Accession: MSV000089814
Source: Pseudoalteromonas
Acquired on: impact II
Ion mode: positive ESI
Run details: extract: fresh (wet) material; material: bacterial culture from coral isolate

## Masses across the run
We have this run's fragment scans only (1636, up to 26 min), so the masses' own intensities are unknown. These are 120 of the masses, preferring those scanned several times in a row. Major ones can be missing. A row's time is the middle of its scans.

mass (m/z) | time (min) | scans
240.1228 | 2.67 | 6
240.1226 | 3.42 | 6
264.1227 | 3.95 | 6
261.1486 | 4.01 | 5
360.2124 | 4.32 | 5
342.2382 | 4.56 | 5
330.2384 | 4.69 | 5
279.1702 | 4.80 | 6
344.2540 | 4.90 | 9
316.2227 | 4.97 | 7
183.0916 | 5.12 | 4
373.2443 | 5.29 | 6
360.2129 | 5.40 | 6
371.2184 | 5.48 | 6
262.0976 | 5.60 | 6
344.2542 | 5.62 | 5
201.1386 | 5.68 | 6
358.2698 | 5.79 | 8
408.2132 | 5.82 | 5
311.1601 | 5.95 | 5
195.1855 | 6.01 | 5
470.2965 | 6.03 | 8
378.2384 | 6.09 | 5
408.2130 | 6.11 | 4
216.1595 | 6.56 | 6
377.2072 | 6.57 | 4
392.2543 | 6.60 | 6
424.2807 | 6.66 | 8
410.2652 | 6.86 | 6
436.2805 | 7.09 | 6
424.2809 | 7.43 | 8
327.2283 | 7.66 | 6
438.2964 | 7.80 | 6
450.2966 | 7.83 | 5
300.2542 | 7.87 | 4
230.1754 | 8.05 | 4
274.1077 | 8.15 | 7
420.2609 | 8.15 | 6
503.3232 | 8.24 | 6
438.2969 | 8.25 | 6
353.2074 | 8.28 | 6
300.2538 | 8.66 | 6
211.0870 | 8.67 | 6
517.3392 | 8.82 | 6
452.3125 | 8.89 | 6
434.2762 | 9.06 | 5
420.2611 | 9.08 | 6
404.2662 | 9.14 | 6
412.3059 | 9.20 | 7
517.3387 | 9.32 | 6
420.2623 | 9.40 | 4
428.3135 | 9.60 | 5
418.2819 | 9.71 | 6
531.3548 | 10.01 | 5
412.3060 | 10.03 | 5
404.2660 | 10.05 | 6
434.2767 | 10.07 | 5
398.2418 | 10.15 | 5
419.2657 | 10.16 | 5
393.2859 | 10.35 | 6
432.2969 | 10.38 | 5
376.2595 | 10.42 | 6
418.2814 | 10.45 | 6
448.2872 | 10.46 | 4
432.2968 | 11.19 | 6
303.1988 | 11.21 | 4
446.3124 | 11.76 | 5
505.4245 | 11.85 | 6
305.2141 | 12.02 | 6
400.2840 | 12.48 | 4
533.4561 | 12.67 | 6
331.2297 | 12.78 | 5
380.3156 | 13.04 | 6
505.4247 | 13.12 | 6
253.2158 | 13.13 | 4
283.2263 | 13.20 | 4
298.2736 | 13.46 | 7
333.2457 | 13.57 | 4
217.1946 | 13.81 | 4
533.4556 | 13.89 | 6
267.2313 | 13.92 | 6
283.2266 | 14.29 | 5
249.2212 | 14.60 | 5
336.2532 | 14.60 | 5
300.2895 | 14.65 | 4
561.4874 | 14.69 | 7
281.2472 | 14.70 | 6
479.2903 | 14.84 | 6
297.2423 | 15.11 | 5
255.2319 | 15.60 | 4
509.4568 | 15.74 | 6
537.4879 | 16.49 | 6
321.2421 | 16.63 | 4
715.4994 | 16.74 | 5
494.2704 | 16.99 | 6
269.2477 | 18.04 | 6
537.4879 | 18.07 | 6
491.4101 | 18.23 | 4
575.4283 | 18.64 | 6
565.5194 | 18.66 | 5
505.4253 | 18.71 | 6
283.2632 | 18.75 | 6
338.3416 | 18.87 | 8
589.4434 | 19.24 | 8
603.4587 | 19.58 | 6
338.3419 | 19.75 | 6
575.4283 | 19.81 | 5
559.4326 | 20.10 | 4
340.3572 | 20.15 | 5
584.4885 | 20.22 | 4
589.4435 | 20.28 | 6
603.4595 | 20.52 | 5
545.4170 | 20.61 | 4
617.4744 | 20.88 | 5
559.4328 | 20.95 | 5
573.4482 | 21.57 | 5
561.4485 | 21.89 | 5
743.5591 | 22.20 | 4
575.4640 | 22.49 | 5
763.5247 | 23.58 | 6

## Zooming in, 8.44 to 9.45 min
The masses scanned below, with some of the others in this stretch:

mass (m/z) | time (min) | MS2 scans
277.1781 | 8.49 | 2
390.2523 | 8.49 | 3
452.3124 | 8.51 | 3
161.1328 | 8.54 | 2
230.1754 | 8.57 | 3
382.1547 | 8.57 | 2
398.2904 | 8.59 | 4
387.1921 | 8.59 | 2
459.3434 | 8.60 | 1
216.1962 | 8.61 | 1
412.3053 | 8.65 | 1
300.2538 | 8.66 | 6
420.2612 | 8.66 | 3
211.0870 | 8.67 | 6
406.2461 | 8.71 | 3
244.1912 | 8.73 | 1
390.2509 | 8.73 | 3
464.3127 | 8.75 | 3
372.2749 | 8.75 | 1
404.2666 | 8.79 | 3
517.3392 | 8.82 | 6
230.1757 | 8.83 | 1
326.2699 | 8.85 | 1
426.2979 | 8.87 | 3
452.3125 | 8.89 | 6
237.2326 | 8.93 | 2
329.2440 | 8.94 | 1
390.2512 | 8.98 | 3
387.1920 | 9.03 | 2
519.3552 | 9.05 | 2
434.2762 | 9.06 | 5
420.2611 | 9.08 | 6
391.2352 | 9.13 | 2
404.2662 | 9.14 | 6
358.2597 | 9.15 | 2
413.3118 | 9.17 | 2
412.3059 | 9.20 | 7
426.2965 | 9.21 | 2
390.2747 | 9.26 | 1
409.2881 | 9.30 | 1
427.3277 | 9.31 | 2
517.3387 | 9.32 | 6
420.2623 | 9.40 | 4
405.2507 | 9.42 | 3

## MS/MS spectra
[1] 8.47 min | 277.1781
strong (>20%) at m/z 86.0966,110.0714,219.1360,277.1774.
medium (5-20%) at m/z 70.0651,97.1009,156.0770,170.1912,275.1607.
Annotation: Fragments with one fitting formula: 110.0714 C5H8N3+, 97.1009 C7H13+, 86.0966 C5H12N+, 70.0651 C4H8N+. Often a marker: 110.0714 (histidine immonium), 86.0966 (leucine or isoleucine immonium); isomers are possible.

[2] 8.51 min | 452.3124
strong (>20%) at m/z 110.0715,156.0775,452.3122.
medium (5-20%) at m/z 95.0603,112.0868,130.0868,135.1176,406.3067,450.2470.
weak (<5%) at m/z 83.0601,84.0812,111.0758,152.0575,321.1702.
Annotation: Likely formula C24H41N3O5 ([M+H]+, ion C24H42N3O5+). Estimated probability 0.89. Class: Carboxylic acids and derivatives.
Structure candidates for C24H41N3O5 [M+H]+, most likely first: O=C(O)CCCCCCCCCCCCCCCCC(=O)NC(Cc1cnc[nH]1)C(=O)O (in silico) 0.12 | O=C(CCCCCCCC1OC1CCCCCCCCO)NC(Cc1cnc[nH]1)C(=O)O (in silico) 0.04 | not listed 0.84
Peak formulas, by exact mass: 83.0601 C4H7N2+ | 84.0812 C5H10N+ | 95.0603 C5H7N2+ | 110.0715 C5H8N3+ | 112.0868 C5H10N3+ | 130.0868 C6H12NO2+ | 135.1176 C10H15+ | 156.0775 C6H10N3O2+ | 321.1702 C18H25O5+ | 406.3067 C23H40N3O3+ (loss of CH2O2) | 452.3122 C24H42N3O5+ precursor

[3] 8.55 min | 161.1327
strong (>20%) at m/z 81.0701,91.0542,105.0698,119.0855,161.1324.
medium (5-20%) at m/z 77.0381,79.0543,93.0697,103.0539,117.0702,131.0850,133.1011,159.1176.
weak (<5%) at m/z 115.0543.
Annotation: The ion is C12H17+. Estimated probability 1.00.
Structure candidates for C12H18O [M+H-H2O]+, most likely first: 1-ethenyl-2-methyl-5-prop-1-en-2-ylcyclohex-2-en-1-ol, C=CC1(O)CC(C(=C)C)CC=C1C 0.13 | CC1(C)C2CC=C(C3(O)CC3)C1C2 0.07 | 3-(6,6-dimethyl-2-bicyclo[3.1.1]hept-2-enyl)prop-2-en-1-ol, CC1(C)C2CC=C(C=CCO)C1C2 0.04 | 4,7-dimethyl-2,3,4,4a,5,6-hexahydronaphthalen-2-ol, CC1=CC2=CC(O)CC(C)C2CC1 0.03 | not listed 0.73
Peak formulas, by exact mass: 77.0381 C6H5+ (loss of C6H12) | 79.0543 C6H7+ (loss of C6H10) | 81.0701 C6H9+ (loss of C6H8) | 91.0542 C7H7+ (loss of C5H10) | 93.0697 C7H9+ (loss of C5H8) | 103.0539 C8H7+ (loss of C4H10) | 105.0698 C8H9+ (loss of C4H8) | 117.0702 C9H9+ (loss of C3H8) | 119.0855 C9H11+ (loss of C3H6) | 131.0850 C10H11+ (loss of C2H6) | 133.1011 C10H13+ (loss of C2H4) | 161.1324 C12H17+ precursor

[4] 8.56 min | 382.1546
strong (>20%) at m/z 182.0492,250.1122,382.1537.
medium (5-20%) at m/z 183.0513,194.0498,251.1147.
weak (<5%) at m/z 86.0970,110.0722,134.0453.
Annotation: [M+H]+ of C16H23N5O4S, probably CSc1nc(NCC=C(C)C)c2ncn(C3OC(CO)C(O)C3O)c2n1. Estimated probability 0.77. Class: Purine nucleosides.
Structure candidates for C16H23N5O4S [M+H]+, most likely first: CSc1nc(NCC=C(C)C)c2ncn(C3OC(CO)C(O)C3O)c2n1 0.77 | not listed 0.23
Peak formulas, by exact mass: 86.0970 C5H12N+ (piece *NCC=C(C)C) | 182.0492 C6H8N5S+ | 194.0498 C7H8N5S+ | 250.1122 C11H16N5S+ (piece *n1cnc2c(NCC=C(C)C)nc(SC)nc21) | 382.1537 C16H24N5O4S+ precursor

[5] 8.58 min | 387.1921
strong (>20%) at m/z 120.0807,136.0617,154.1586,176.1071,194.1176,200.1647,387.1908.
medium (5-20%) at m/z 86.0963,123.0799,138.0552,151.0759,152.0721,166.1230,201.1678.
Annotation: Fragments with one fitting formula: 166.1230 C10H16NO+, 154.1586 C10H20N+, 151.0759 C9H11O2+, 138.0552 C7H8NO2+, 136.0617 C5H6N5+, 120.0807 C8H10N+, 86.0963 C5H12N+. Often a marker: 136.0617 (protonated adenine), 120.0807 (phenylalanine immonium), 86.0963 (leucine or isoleucine immonium); isomers are possible.

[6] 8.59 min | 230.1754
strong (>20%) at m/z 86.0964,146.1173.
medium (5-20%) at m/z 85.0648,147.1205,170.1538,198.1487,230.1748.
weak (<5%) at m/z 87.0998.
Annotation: Likely formula C12H23NO3 ([M+H]+, ion C12H24NO3+). Estimated probability 0.99. Class: Carboxylic acids and derivatives.
Structure candidates for C12H23NO3 [M+H]+, most likely first: methyl 4-methyl-2-(pentanoylamino)pentanoate, CCCCC(=O)NC(CC(C)C)C(=O)OC 0.10 | not listed 0.90
Peak formulas, by exact mass: 85.0648 C5H9O+ | 86.0964 C5H12N+ | 146.1173 C7H16NO2+ (loss of C5H8O) | 170.1538 C10H20NO+ (loss of C2H4O2) | 198.1487 C11H20NO2+ (loss of CH4O) | 230.1748 C12H24NO3+ precursor

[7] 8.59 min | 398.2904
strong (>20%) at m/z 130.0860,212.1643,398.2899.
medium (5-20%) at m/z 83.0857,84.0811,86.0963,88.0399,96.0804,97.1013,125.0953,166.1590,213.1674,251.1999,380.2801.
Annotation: Likely formula C22H39NO5 ([M+H]+, ion C22H40NO5+). Estimated probability 0.71.
Peak formulas, by exact mass: 83.0857 C6H11+ | 84.0811 C5H10N+ | 86.0963 C5H12N+ | 88.0399 C3H6NO2+ | 96.0804 C6H10N+ | 97.1013 C7H13+ | 125.0953 C8H13O+ | 130.0860 C6H12NO2+ | 166.1590 C11H20N+ | 212.1643 C12H22NO2+ | 251.1999 C16H27O2+ | 380.2801 C22H38NO4+ (loss of H2O) | 398.2899 C22H40NO5+ precursor

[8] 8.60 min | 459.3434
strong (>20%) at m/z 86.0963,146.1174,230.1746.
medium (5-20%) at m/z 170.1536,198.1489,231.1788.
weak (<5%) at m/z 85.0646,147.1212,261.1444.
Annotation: Comes out with scan 6, and the two masses fit one molecule, C12H23NO3, as [M+H]+ there and [2M+H]+ here. So this ion is probably C24H47N2O6+.
Peak formulas, by exact mass: 85.0646 C5H9O+ | 86.0963 C5H12N+ | 146.1174 C7H16NO2+ | 170.1536 C10H20NO+ | 198.1489 C11H20NO2+ | 230.1746 C12H24NO3+

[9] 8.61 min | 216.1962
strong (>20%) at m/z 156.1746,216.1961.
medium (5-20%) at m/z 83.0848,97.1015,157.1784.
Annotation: Ion formula probably C12H26NO2+. Estimated probability 0.90. Class: Carboxylic acids and derivatives.
Peak formulas, by exact mass: 83.0848 C6H11+ | 97.1015 C7H13+ | 156.1746 C10H22N+ (loss of C2H4O2) | 216.1961 C12H26NO2+ precursor

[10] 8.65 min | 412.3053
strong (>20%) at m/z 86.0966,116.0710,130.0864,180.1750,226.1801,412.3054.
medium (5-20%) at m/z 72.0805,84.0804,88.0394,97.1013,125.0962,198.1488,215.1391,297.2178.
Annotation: Ion C23H42NO5+; neutral C23H41NO5, RDBE 4; structure open.
Peak formulas, by exact mass: 72.0805 C4H10N+ | 84.0804 C5H10N+ | 86.0966 C5H12N+ | 88.0394 C3H6NO2+ | 97.1013 C7H13+ | 116.0710 C5H10NO2+ | 125.0962 C8H13O+ | 130.0864 C6H12NO2+ | 180.1750 C12H22N+ | 198.1488 C11H20NO2+ | 226.1801 C13H24NO2+ | 412.3054 C23H42NO5+ precursor

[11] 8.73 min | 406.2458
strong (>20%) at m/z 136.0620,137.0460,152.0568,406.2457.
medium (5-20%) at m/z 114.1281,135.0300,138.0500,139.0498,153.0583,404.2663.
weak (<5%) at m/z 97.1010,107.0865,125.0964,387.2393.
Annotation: Likely formula C20H31N5O4 ([M+H]+, ion C20H32N5O4+). Estimated probability 0.92.
Structure candidates for C20H31N5O4 [M+H]+, most likely first: O=C(O)CCCCCCCCCCCCCC(=O)Nc1nc2[nH]cnc2c(=O)[nH]1 (in silico) 0.22 | not listed 0.78
Peak formulas, by exact mass: 97.1010 C7H13+ | 114.1281 C7H16N+ | 125.0964 C8H13O+ | 135.0300 C5H3N4O+ | 136.0620 C5H6N5+ | 137.0460 C5H5N4O+ | 152.0568 C5H6N5O+ | 406.2457 C20H32N5O4+ precursor

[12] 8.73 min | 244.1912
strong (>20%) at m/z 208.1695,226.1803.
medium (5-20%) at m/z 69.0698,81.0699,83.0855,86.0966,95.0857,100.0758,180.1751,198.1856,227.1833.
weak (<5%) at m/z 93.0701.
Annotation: Likely formula C13H25NO3 ([M+H]+, ion C13H26NO3+). Estimated probability 0.93. Class: Fatty Acyls.
Structure candidates for C13H25NO3 [M+H]+, most likely first: 13-amino-13-oxotridecanoic acid, NC(=O)CCCCCCCCCCCC(=O)O (in silico) 0.21 | not listed 0.79
Peak formulas, by exact mass: 69.0698 C5H9+ | 81.0699 C6H9+ | 83.0855 C6H11+ | 86.0966 C5H12N+ | 93.0701 C7H9+ | 95.0857 C7H11+ | 100.0758 C5H10NO+ | 180.1751 C12H22N+ (loss of CH2O2 + H2O) | 198.1856 C12H24NO+ (loss of CH2O2) | 208.1695 C13H22NO+ (loss of 2 H2O) | 226.1803 C13H24NO2+ (loss of H2O)

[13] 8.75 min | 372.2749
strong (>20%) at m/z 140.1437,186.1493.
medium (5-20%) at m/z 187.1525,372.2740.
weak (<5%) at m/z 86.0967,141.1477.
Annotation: Tentative formulas, best first: C20H38NO5+ 0.51. Under C20H38NO5+: assigned ions: 186.1493 C10H20NO2+, 140.1437 C9H18N+.

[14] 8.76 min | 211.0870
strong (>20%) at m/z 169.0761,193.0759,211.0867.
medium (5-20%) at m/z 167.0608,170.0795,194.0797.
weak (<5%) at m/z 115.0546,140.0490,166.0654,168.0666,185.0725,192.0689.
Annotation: [M+H]+ of 1-acetyl beta carboline (C13H10N2O); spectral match. CC(=O)c1nccc2c1[nH]c1ccccc12. (Harmala alkaloids).
Peak formulas, by exact mass: 166.0654 C12H8N+ (loss of CH3NO) | 167.0608 C11H7N2+ (loss of C2H4O) | 169.0761 C11H9N2+ (loss of C2H2O) | 193.0759 C13H9N2+ (loss of H2O) | 211.0867 C13H11N2O+ precursor

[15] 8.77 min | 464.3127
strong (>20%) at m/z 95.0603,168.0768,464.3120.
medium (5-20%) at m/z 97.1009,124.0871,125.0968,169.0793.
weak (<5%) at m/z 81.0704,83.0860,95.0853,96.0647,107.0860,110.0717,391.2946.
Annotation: Fragments with one fitting formula: 107.0860 C8H11+, 97.1009 C7H13+, 95.0603 C5H7N2+, 81.0704 C6H9+. Tentative formulas, best first: C25H42N3O5+ 0.11.

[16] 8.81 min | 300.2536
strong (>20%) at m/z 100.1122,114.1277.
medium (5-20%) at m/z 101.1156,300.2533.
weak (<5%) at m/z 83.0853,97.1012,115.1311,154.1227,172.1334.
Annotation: Ion formula probably C17H34NO3+. This scan alone may not settle the call. Estimated probability 0.69.
Peak formulas, by exact mass: 83.0853 C6H11+ | 100.1122 C6H14N+ | 114.1277 C7H16N+ | 172.1334 C9H18NO2+ | 300.2533 C17H34NO3+ precursor

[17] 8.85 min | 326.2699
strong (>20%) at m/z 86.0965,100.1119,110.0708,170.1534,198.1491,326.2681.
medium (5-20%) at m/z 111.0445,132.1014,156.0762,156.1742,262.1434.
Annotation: The ion is C19H36NO3+. Estimated probability 0.97. Class: Carboxylic acids and derivatives.
Peak formulas, by exact mass: 86.0965 C5H12N+ | 100.1119 C6H14N+ | 111.0445 C6H7O2+ | 132.1014 C6H14NO2+ | 156.1742 C10H22N+ | 170.1534 C10H20NO+ | 198.1491 C11H20NO2+ | 326.2681 C19H36NO3+ precursor

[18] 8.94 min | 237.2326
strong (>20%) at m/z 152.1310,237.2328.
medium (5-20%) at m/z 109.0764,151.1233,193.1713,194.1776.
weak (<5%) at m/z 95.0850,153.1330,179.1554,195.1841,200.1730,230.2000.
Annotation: Likely formula C15H28N2 ([M+H]+, ion C15H29N2+). Estimated probability 0.89.
Structure candidates for C15H28N2 [M+H]+, most likely first: CC(C)Cc1nc(CC(C)C)c(CC(C)C)[nH]1 (in silico) 0.16 | not listed 0.84
Peak formulas, by exact mass: 95.0850 C7H11+ | 109.0764 C6H9N2+ | 151.1233 C9H15N2+ (loss of C6H14) | 237.2328 C15H29N2+ precursor

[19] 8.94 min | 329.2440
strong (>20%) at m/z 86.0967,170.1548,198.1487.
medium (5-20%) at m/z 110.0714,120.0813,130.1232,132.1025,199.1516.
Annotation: Likely formula C17H32N2O4 ([M+H]+, ion C17H33N2O4+). Estimated probability 0.99. Class: Carboxylic acids and derivatives.
Peak formulas, by exact mass: 86.0967 C5H12N+ | 120.0813 C8H10N+ | 130.1232 C7H16NO+ | 132.1025 C6H14NO2+ | 198.1487 C11H20NO2+

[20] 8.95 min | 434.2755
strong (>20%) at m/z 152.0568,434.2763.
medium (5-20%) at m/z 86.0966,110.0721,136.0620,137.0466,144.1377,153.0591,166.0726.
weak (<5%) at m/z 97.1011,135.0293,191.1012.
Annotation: Likely formula C22H35N5O4 ([M+H]+, ion C22H36N5O4+). Estimated probability 0.85.
Structure candidates for C22H35N5O4 [M+H]+, most likely first: O=C(O)CCCCCCCCCCCCCCCC(=O)Nc1nc2[nH]cnc2c(=O)[nH]1 (in silico) 0.20 | not listed 0.80
Peak formulas, by exact mass: 86.0966 C5H12N+ | 97.1011 C7H13+ | 110.0721 C5H8N3+ | 135.0293 C5H3N4O+ | 136.0620 C5H6N5+ | 144.1377 C8H18NO+ | 152.0568 C5H6N5O+ | 166.0726 C6H8N5O+ | 434.2763 C22H36N5O4+ precursor

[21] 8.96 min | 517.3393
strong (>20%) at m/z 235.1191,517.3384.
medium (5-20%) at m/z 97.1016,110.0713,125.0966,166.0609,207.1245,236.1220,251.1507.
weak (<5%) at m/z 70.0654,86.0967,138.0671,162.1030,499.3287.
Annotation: Fragments with one fitting formula: 125.0966 C8H13O+, 110.0713 C5H8N3+, 97.1016 C7H13+. Often a marker: 110.0713 (histidine immonium); isomers are possible.

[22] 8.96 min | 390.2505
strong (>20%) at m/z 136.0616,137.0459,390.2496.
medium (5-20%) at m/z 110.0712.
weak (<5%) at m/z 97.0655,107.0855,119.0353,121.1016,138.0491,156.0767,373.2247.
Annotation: Tentative formulas, best first: C20H32N5O3+ 0.52. If right, neutral C20H31N5O3, [M+H]+. Under C20H32N5O3+: assigned product ions: 137.0459 C5H5N4O+, 136.0616 C5H6N5+, 110.0712 C5H8N3+.

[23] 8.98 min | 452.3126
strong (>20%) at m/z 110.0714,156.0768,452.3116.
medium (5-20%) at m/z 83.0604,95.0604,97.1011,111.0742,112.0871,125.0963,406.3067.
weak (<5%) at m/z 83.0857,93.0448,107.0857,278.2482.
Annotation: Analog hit: FA 18:2 amide of histidine | [M+H]+ | delta +34.0055 | +H2O2. Ion C24H42N3O5+, neutral C24H41N3O5. Reads as two hydroxyls across a double bond. Treat the relationship as a lead only.
Peak formulas, by exact mass: 83.0604 C4H7N2+ | 93.0448 C5H5N2+ | 95.0604 C5H7N2+ | 110.0714 C5H8N3+ | 112.0871 C5H10N3+ | 156.0768 C6H10N3O2+ | 406.3067 C23H40N3O3+ (loss of CH2O2) | 452.3116 C24H42N3O5+ precursor

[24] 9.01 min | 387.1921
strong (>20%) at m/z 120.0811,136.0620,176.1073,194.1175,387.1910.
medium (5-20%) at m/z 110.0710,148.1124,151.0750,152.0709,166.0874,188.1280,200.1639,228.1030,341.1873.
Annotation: Losses from the precursor: CH2O2 to 341.1873. Fragments with one fitting formula: 152.0709 C8H10NO2+, 148.1124 C10H14N+, 120.0811 C8H10N+, 110.0710 C5H8N3+. Often a marker: 120.0811 (phenylalanine immonium), 110.0710 (histidine immonium); isomers are possible.

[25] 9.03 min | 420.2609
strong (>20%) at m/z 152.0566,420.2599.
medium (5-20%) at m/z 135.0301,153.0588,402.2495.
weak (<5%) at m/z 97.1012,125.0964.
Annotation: Likely formula C21H33N5O4 ([M+H]+, ion C21H34N5O4+). Estimated probability 0.92. Class: Imidazopyrimidines.
Structure candidates for C21H33N5O4 [M+H]+, most likely first: O=C(O)CCCCCCCCCCCCCCC(=O)Nc1nc2[nH]cnc2c(=O)[nH]1 (in silico) 0.23 | not listed 0.77
Peak formulas, by exact mass: 97.1012 C7H13+ | 135.0301 C5H3N4O+ | 152.0566 C5H6N5O+ | 402.2495 C21H32N5O3+ (loss of H2O) | 420.2599 C21H34N5O4+ precursor

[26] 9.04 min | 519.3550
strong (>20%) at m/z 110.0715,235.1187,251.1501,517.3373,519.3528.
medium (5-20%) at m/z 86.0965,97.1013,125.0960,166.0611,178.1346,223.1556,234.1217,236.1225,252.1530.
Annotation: Fragments with one fitting formula: 125.0960 C8H13O+, 97.1013 C7H13+, 86.0965 C5H12N+.

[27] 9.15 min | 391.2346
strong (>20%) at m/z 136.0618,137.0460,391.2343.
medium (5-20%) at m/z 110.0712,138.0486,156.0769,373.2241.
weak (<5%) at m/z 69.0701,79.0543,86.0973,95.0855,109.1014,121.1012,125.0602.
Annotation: Fragments with one fitting formula: 136.0618 C5H6N5+, 110.0712 C5H8N3+. Often a marker: 136.0618 (protonated adenine), 110.0712 (histidine immonium); isomers are possible.

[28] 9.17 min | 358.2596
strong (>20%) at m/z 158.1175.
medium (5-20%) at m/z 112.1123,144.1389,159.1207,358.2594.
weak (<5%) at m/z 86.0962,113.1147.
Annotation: Fragments with one fitting formula: 158.1175 C8H16NO2+, 112.1123 C7H14N+. Tentative formulas, best first: C19H36NO5+ 0.40.

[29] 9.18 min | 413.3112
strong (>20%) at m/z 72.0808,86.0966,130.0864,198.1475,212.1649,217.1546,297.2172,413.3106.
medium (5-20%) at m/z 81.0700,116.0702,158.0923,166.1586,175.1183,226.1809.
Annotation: Ion formula probably C21H41N4O4+. Estimated probability 0.70. Class: Carboxylic acids and derivatives.
Peak formulas, by exact mass: 72.0808 C4H10N+ | 81.0700 C6H9+ | 86.0966 C5H12N+ | 116.0702 C5H10NO2+ | 130.0864 C6H12NO2+ | 158.0923 C6H12N3O2+ | 166.1586 C11H20N+ | 175.1183 C6H15N4O2+ | 212.1649 C12H22NO2+ | 217.1546 C10H21N2O3+ | 226.1809 C13H24NO2+ | 297.2172 C16H29N2O3+ | 413.3106 C21H41N4O4+ precursor

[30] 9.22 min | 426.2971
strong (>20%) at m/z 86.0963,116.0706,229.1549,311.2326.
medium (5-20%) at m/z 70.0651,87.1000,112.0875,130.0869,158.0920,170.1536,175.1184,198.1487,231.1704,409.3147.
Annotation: Likely formula C22H39N3O5 ([M+H]+, ion C22H40N3O5+). Estimated probability 0.96.
Peak formulas, by exact mass: 70.0651 C4H8N+ | 86.0963 C5H12N+ | 112.0875 C5H10N3+ | 116.0706 C5H10NO2+ | 130.0869 C6H12NO2+ | 158.0920 C6H12N3O2+ | 170.1536 C10H20NO+ | 198.1487 C11H20NO2+ | 229.1549 C11H21N2O3+ | 231.1704 C11H23N2O3+ | 311.2326 C17H31N2O3+

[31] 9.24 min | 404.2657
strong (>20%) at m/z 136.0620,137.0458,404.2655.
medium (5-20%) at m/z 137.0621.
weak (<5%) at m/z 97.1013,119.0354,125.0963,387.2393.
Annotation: Likely formula C21H33N5O3 ([M+H]+, ion C21H34N5O3+). Estimated probability 0.99. Class: Imidazopyrimidines.
Structure candidates for C21H33N5O3 [M+H]+, most likely first: O=C(O)CCCCCCCCCCCCCCC(=O)Nc1ncnc2nc[nH]c12 (in silico) 0.20 | not listed 0.80
Peak formulas, by exact mass: 97.1013 C7H13+ | 125.0963 C8H13O+ | 136.0620 C5H6N5+ | 137.0458 C5H5N4O+ | 404.2655 C21H34N5O3+ precursor

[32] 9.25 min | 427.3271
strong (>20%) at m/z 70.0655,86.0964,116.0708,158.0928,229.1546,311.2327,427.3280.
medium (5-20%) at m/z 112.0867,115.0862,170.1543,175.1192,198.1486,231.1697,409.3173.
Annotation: Ion formula probably C22H43N4O4+. Estimated probability 0.88. Class: Carboxylic acids and derivatives.
Peak formulas, by exact mass: 70.0655 C4H8N+ | 86.0964 C5H12N+ | 112.0867 C5H10N3+ | 115.0862 C5H11N2O+ | 116.0708 C5H10NO2+ | 158.0928 C6H12N3O2+ | 170.1543 C10H20NO+ | 175.1192 C6H15N4O2+ | 198.1486 C11H20NO2+ | 229.1546 C11H21N2O3+ | 231.1697 C11H23N2O3+ | 311.2327 C17H31N2O3+ | 409.3173 C22H41N4O3+ (loss of H2O) | 427.3280 C22H43N4O4+ precursor

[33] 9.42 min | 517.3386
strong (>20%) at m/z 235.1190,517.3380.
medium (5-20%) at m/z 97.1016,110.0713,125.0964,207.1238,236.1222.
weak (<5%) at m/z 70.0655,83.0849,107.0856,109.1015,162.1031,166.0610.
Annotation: Fragments with one fitting formula: 125.0964 C8H13O+, 110.0713 C5H8N3+, 97.1016 C7H13+. Often a marker: 110.0713 (histidine immonium); isomers are possible.

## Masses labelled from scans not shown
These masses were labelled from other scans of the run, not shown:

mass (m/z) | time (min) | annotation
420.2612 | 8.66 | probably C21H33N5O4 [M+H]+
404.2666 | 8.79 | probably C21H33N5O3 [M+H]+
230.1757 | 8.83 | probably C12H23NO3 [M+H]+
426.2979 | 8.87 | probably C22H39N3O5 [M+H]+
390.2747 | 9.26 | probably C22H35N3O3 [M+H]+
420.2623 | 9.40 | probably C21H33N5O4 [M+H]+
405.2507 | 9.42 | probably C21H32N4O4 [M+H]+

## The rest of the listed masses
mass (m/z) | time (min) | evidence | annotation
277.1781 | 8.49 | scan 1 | not assigned
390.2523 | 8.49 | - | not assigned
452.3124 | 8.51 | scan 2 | probably C24H41N3O5 [M+H]+
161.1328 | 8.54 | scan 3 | C12H17+
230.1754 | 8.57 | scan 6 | probably C12H23NO3 [M+H]+
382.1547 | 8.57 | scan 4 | likely CSc1nc(NCC=C(C)C)c2ncn(C3OC(CO)C(O)C3O)c2n1, C16H23N5O4S [M+H]+
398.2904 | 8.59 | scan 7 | probably C22H39NO5 [M+H]+
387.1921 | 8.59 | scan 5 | not assigned
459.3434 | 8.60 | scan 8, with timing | probably [2M+H]+ of the molecule that gives 230.1754 (C12H23NO3)
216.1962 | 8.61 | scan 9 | tentatively C12H26NO2+
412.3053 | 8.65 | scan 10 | C23H42NO5+
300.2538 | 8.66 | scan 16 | tentatively C17H34NO3+
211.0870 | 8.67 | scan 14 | putatively 1-acetyl beta carboline, C13H10N2O [M+H]+
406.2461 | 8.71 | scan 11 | probably C20H31N5O4 [M+H]+
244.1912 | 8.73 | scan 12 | probably C13H25NO3 [M+H]+
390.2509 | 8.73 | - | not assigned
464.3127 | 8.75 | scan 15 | not assigned
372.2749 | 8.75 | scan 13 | not assigned
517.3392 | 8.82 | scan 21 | not assigned
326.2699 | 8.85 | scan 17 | C19H36NO3+
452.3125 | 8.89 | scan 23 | probably C24H41N3O5 [M+H]+
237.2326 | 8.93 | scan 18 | probably C15H28N2 [M+H]+
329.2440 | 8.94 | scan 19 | probably C17H32N2O4 [M+H]+
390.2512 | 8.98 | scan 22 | not assigned
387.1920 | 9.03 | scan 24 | not assigned
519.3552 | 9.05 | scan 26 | not assigned
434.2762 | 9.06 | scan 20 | probably C22H35N5O4 [M+H]+
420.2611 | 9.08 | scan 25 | probably C21H33N5O4 [M+H]+
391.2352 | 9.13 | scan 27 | not assigned
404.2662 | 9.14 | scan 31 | probably C21H33N5O3 [M+H]+
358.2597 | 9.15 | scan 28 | not assigned
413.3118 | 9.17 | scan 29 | tentatively C21H41N4O4+
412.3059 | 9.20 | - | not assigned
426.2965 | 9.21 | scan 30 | probably C22H39N3O5 [M+H]+
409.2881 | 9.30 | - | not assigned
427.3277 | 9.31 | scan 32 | tentatively C22H43N4O4+
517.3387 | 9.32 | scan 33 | not assigned

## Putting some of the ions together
- At 8.57 min, 2 masses probably come from one molecule, C12H23NO3: 230.1754 [M+H]+ and 459.3434 [2M+H]+.